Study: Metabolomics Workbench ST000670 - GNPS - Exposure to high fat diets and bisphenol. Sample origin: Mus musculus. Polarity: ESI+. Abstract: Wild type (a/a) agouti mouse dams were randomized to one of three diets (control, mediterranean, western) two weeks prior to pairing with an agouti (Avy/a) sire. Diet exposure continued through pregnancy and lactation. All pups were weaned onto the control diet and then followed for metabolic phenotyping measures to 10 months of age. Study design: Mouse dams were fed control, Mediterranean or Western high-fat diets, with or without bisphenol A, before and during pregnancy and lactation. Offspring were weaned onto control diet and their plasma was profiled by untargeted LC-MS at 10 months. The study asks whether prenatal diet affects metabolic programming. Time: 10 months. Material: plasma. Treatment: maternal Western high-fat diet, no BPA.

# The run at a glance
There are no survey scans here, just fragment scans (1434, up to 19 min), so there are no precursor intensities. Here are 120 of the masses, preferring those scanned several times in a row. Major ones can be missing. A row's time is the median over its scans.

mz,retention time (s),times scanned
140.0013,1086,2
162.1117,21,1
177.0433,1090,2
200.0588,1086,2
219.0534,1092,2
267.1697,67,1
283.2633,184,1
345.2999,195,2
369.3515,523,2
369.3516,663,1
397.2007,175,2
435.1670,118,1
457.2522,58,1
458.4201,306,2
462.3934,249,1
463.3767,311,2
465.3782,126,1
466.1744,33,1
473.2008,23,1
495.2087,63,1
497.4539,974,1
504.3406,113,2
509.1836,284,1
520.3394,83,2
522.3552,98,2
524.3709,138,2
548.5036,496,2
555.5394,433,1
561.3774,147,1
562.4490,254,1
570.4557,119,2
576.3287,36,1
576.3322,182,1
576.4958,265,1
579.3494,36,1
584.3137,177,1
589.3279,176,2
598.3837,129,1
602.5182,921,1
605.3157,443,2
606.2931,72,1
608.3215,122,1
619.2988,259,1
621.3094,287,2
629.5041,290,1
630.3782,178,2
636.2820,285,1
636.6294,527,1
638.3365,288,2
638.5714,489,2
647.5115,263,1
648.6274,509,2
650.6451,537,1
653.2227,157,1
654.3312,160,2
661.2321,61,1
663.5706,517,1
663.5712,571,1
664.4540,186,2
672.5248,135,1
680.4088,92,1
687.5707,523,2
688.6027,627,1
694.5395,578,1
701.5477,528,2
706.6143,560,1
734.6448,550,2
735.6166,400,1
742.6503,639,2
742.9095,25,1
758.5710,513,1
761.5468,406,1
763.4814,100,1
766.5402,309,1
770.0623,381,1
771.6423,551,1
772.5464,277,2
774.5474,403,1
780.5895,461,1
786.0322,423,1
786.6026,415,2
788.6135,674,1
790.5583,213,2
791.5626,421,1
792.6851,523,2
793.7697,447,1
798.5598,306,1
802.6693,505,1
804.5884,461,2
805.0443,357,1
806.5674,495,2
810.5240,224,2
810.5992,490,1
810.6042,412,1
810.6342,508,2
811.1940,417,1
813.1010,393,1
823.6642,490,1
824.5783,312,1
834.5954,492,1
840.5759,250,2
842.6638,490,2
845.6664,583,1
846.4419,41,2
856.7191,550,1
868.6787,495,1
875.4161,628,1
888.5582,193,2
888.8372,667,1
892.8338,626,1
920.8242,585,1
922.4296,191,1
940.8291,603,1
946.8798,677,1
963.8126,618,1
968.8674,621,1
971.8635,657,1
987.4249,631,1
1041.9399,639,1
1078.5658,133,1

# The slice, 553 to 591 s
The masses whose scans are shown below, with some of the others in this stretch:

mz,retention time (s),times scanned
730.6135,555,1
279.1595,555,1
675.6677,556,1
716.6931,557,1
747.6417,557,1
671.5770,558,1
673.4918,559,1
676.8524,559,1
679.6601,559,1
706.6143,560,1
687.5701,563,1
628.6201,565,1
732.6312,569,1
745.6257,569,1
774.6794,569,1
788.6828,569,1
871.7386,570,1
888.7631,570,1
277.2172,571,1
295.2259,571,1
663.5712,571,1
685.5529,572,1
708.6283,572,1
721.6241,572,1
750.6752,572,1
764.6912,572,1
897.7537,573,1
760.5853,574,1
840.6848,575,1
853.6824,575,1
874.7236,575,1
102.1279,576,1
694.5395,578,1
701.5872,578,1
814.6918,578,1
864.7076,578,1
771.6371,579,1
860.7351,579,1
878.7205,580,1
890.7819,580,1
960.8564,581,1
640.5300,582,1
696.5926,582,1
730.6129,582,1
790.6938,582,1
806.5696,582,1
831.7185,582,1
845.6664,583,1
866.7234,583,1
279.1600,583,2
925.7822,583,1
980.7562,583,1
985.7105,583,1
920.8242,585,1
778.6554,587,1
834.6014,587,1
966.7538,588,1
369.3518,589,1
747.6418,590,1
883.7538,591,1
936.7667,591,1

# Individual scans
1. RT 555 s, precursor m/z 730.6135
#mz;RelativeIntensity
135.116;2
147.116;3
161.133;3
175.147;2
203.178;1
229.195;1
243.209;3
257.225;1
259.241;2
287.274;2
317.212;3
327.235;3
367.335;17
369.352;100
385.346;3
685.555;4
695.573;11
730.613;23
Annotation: Likely the lipid CE 22:6;O (C49H76O3, [M+NH4]+). (p = 0.84).
Assigned peaks:
  730.613 C49H80NO3+ (precursor)
  695.573 C49H75O2+ loss of H2O + NH3
  685.555 C47H73O3+ loss of C2H7N
  369.352 C27H45+
  367.335 C27H43+

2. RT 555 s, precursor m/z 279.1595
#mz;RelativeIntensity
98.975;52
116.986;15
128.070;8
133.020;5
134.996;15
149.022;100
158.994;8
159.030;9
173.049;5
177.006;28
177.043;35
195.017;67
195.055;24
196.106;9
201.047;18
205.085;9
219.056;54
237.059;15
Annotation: The ion is C16H23O4+. Some main peaks are unassigned, so the spectrum may be mixed.

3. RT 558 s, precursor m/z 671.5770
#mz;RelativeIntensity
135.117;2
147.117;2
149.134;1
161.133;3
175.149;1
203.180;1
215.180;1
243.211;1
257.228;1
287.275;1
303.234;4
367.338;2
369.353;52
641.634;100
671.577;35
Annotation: Best ion formula, uncertain: C47H75O2+. Some main peaks are unassigned, so the spectrum may be mixed.

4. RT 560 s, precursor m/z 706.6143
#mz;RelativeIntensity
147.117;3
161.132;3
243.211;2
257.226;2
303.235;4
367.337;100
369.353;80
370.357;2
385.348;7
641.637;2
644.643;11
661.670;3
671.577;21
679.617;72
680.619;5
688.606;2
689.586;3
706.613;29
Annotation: Likely the lipid CE 20:4;O (C47H76O3, [M+NH4]+). (p = 0.88).
Assigned peaks:
  706.613 C47H80NO3+ (precursor)
  671.577 C47H75O2+ loss of H2O + NH3
  385.348 C27H45O+
  369.353 C27H45+
  367.337 C27H43+

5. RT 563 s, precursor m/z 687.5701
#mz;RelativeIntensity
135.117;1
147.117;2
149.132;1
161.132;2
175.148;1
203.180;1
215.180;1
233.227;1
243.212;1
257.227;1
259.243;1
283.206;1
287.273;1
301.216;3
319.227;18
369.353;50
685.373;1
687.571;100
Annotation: Formula candidates: C40H80O6P+ 0.45; C47H75O3+ 0.24. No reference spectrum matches.

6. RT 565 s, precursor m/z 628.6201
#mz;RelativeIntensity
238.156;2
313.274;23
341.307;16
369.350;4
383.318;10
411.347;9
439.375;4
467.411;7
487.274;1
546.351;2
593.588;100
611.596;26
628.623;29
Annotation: C39H82NO4+; most likely C39H78O4 as [M+NH4]+. No structure assigned. (p = 0.99).
Assigned peaks:
  628.623 C39H82NO4+ (precursor)
  611.596 C39H79O4+ loss of NH3
  593.588 C39H77O3+ loss of H2O + NH3
  341.307 C21H41O3+
  313.274 C19H37O3+

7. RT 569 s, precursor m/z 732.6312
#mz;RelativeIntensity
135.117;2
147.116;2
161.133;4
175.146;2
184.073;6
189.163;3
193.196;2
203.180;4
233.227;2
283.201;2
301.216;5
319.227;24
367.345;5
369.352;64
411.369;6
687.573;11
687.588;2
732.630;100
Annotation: A weak lead: CE 22:5;O, C49H78O3, [M+NH4]+. (p = 0.58).
Assigned peaks:
  732.630 C49H82NO3+ (precursor)
  687.573 C47H75O3+ loss of C2H7N
  369.352 C27H45+
  319.227 C20H31O3+
  301.216 C20H29O2+
  203.180 C15H23+
  189.163 C14H21+
  161.133 C12H17+

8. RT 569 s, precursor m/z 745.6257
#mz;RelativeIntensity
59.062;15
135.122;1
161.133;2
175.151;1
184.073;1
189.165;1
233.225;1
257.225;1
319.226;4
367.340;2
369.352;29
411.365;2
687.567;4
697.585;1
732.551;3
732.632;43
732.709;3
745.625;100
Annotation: Best ion formula, uncertain: C42H86N2O6P+. This scan alone may not settle the call.

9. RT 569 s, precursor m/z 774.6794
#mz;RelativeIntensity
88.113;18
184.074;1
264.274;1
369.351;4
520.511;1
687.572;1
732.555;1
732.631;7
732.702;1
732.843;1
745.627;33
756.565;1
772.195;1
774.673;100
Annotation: Mass differences fit C3H6 to 732.631. Fragments with one fitting formula: 88.113 C5H14N+. Formula: undetermined. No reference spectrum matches.

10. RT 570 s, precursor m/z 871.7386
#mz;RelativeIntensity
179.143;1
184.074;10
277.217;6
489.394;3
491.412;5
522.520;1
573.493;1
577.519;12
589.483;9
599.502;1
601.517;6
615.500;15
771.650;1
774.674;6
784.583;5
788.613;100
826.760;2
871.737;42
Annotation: Best ion formula, uncertain: C55H99O7+. Another ion of the same compound would help confirm this. Some main peaks are unassigned, so the spectrum may be mixed.

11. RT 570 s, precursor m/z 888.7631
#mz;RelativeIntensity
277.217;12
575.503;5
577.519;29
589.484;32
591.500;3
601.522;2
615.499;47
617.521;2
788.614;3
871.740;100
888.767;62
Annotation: C55H102NO7+; most likely C55H98O7 as [M+NH4]+. No structure assigned. (p = 1.00). Likely class: Glycerolipids.
Assigned peaks:
  888.767 C55H102NO7+ (precursor)
  871.740 C55H99O7+ loss of NH3
  615.499 C39H67O5+
  589.484 C37H65O5+
  577.519 C37H69O4+
  575.503 C37H67O4+
  277.217 C18H29O2+

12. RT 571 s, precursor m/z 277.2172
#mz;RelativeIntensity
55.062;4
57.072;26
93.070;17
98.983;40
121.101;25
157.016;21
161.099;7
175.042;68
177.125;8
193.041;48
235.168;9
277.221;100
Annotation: Fragments with one fitting formula: 121.101 C9H13+, 93.070 C7H9+. Formula: undetermined. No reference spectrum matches.

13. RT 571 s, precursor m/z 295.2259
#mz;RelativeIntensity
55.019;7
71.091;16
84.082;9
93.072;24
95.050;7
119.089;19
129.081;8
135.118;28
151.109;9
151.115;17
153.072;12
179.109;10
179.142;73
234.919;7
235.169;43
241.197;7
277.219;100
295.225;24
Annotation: Best ion formula, uncertain: C18H31O3+. Possibly formed in the source.

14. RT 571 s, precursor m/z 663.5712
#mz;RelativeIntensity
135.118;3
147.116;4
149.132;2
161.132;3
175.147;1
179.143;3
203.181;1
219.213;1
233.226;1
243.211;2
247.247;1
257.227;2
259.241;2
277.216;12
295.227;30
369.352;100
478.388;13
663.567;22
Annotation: C45H75O3+; most likely C45H74O3 as [M+H]+. No structure assigned. (p = 1.00).
Possible structures for C45H74O3 [M+H]+ (probability):
  CCCCCc1oc(CCCCCCC(=O)OC2CCC3(C)C(=CCC4C3CCC3(C)C(C(C)CCCC(C)C)CCC43)C2)c(C)c1C, p=0.14
  other, p=0.86
Assigned peaks:
  663.567 C45H75O3+ (precursor)
  369.352 C27H45+
  295.227 C18H31O3+
  277.216 C18H29O2+

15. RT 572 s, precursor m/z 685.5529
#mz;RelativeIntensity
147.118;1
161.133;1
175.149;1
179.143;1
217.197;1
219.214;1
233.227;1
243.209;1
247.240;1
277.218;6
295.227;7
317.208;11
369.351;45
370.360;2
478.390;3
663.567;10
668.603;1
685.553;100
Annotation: Comes out with scan 14, and together they fit one molecule, C45H74O3, as [M+H]+ there and [M+Na]+ here. The ion is then C45H74NaO3+.
Assigned peaks:
  685.553 C45H74NaO3+ (precursor)
  317.208 C18H30NaO3+
  295.227 C18H31O3+
  277.218 C18H29O2+

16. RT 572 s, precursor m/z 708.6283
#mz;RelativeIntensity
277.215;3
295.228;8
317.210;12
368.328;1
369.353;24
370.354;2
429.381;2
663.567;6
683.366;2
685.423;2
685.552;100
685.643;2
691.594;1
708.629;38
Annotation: The ion is C47H82NO3+. This scan alone may not settle the call. Some main peaks are unassigned, so the spectrum may be mixed.

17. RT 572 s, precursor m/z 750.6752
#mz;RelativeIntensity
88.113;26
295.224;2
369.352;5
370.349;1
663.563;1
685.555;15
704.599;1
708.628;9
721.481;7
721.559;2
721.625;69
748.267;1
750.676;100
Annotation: Mass differences fit C3H6 to 708.628. Fragments with one fitting formula: 88.113 C5H14N+. Formula: undetermined. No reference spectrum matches.

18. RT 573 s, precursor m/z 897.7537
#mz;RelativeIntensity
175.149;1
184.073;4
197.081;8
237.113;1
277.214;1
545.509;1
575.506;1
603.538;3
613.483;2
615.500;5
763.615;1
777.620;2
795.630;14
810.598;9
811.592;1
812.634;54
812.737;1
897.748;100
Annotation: Best ion formula, uncertain: C55H102NaO7+. This scan alone may not settle the call.

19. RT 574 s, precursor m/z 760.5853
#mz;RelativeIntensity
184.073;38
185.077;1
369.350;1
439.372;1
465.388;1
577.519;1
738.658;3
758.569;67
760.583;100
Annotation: Lipid: PC 34:1 (C42H82NO8P, [M+H]+).

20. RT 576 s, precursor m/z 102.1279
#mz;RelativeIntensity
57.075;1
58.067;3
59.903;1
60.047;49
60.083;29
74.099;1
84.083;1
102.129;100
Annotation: Best ion formula, uncertain: C6H16N+.

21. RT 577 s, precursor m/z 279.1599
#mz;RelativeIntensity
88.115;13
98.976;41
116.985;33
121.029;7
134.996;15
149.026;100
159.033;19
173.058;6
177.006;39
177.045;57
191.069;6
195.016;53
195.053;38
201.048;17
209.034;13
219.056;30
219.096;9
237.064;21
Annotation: The ion is C16H23O4+. Some main peaks are unassigned, so the spectrum may be mixed.

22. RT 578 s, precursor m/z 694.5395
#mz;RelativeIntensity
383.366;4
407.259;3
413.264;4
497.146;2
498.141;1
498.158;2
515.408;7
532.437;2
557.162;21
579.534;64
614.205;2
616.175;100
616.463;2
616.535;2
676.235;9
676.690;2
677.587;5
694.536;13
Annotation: The ion is C37H77NO8P+. Some main peaks are unassigned, so the spectrum may be mixed.

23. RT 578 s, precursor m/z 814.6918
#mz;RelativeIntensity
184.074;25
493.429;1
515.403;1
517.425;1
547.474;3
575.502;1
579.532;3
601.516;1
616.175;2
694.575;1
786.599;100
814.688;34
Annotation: Best ion formula, uncertain: C51H92NO6+. This scan alone may not settle the call. Some main peaks are unassigned, so the spectrum may be mixed.

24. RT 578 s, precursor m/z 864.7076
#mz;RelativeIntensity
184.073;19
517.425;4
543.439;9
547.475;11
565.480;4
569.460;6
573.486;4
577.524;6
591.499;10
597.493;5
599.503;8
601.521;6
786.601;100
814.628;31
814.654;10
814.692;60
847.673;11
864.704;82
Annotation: Best ion formula, uncertain: C55H94NO6+.

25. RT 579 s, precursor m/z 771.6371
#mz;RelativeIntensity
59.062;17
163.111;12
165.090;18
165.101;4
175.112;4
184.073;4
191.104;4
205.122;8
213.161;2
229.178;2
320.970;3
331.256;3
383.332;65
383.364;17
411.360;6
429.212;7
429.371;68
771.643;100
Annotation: Best ion formula, uncertain: C44H88N2O6P+. This scan alone may not settle the call.

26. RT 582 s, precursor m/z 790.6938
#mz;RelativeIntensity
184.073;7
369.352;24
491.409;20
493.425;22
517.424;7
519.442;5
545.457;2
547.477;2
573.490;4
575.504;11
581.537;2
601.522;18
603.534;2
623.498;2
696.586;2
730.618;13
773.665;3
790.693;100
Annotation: Lipid: TG 46:3 (C49H88O6, [M+NH4]+).
Assigned peaks:
  790.693 C49H92NO6+ (precursor)
  773.665 C49H89O6+ loss of NH3
  603.534 C39H71O4+
  601.522 C39H69O4+
  575.504 C37H67O4+
  573.490 C37H65O4+
  545.457 C35H61O4+
  519.442 C33H59O4+
  517.424 C33H57O4+
  493.425 C31H57O4+
  491.409 C31H55O4+
  369.352 C27H45+

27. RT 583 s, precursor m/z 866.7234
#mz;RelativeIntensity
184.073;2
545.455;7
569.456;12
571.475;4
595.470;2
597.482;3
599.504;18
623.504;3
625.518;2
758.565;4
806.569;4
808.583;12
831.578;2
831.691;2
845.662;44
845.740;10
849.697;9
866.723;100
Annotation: triacylglycerol; TG 52:7; C55H92O6; [M+NH4]+.
Assigned peaks:
  866.723 C55H96NO6+ (precursor)
  849.697 C55H93O6+ loss of NH3
  831.691 C55H91O5+ loss of H2O + NH3
  625.518 C41H69O4+
  623.504 C41H67O4+
  599.504 C39H67O4+
  595.470 C39H63O4+
  571.475 C37H63O4+
  569.456 C37H61O4+
  545.455 C35H61O4+

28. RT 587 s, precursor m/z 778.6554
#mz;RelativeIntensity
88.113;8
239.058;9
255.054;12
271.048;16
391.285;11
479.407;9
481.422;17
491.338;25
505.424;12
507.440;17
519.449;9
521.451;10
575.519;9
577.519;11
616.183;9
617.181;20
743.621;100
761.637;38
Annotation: Mass differences fit H2O + NH3 to 743.621. Fragments with one fitting formula: 88.113 C5H14N+. Formula: undetermined. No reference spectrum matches.

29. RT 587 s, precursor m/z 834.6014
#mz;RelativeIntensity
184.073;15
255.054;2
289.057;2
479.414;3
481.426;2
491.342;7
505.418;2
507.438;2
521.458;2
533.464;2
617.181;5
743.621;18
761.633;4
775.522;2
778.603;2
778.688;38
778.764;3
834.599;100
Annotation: Best ion formula, uncertain: C48H85NO8P+.

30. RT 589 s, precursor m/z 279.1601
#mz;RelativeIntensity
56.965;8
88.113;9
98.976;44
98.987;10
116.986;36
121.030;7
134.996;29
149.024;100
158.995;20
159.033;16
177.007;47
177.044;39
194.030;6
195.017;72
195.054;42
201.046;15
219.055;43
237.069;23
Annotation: C16H23O4+; most likely C16H22O4 as [M+H]+. No structure assigned. Some main peaks are unassigned, so the spectrum may be mixed.

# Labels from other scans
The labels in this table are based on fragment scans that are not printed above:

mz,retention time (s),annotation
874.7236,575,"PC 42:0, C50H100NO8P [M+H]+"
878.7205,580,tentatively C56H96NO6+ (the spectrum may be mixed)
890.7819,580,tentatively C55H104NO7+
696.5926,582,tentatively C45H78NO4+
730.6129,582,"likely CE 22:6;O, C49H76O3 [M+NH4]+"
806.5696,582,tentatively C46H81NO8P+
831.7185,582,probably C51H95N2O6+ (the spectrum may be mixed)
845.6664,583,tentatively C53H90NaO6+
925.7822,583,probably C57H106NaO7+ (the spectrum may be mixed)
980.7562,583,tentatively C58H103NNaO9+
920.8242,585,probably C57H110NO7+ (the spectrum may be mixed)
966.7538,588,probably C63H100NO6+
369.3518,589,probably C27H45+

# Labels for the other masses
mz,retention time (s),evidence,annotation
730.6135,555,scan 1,"likely CE 22:6;O, C49H76O3 [M+NH4]+"
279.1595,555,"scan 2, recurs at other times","probably C16H23O4+ (the spectrum may be mixed) (perhaps background, or a peak's tail)"
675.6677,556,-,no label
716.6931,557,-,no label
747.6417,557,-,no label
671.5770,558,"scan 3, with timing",probably [M+H-H2O]+ of the molecule that gives 706.6143 (likely CE 20:4;O)
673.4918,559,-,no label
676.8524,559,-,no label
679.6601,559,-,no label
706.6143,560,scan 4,"likely CE 20:4;O, C47H76O3 [M+NH4]+"
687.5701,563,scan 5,no label
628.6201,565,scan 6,probably C39H78O4 [M+NH4]+
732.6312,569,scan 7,"tentatively CE 22:5;O, C49H78O3 [M+NH4]+"
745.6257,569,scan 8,tentatively C42H86N2O6P+
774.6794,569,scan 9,no label
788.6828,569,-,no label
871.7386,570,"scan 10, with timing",probably [M+H]+ of the molecule that gives 888.7631 (C55H98O7)
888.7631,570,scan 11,probably C55H98O7 [M+NH4]+
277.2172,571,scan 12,no label
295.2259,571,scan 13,tentatively C18H31O3+
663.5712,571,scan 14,probably C45H74O3 [M+H]+
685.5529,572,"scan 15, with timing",probably [M+Na]+ of the molecule that gives 663.5712 (C45H74O3)
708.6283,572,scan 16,probably C47H82NO3+ (the spectrum may be mixed)
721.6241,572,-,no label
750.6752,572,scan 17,no label
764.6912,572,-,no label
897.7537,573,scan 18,tentatively C55H102NaO7+
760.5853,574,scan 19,"PC 34:1, C42H82NO8P [M+H]+"
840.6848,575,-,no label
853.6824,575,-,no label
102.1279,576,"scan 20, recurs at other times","tentatively C6H16N+ (perhaps background, or a peak's tail)"
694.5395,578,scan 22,probably C37H77NO8P+ (the spectrum may be mixed)
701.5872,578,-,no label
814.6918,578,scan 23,tentatively C51H92NO6+ (the spectrum may be mixed)
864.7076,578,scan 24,tentatively C55H94NO6+
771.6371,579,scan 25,tentatively C44H88N2O6P+
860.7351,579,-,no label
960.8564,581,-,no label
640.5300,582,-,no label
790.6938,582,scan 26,"TG 46:3, C49H88O6 [M+NH4]+"
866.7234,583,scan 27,"TG 52:7, C55H92O6 [M+NH4]+"
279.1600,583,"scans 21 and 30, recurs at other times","probably C16H22O4 [M+H]+ (the spectrum may be mixed) (perhaps background, or a peak's tail)"
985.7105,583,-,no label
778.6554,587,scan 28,no label
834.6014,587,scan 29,tentatively C48H85NO8P+
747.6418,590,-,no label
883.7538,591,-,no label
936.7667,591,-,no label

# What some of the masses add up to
- At 560 s, 2 masses probably come from one molecule, likely CE 20:4;O (C47H76O3): 706.6143 [M+NH4]+ and 671.5770 [M+H-H2O]+.
- At 570 s, 2 masses probably come from one molecule, C55H98O7: 888.7631 [M+NH4]+ and 871.7386 [M+H]+.
- At 571 s, 2 masses probably come from one molecule, C45H74O3: 663.5712 [M+H]+ and 685.5529 [M+Na]+.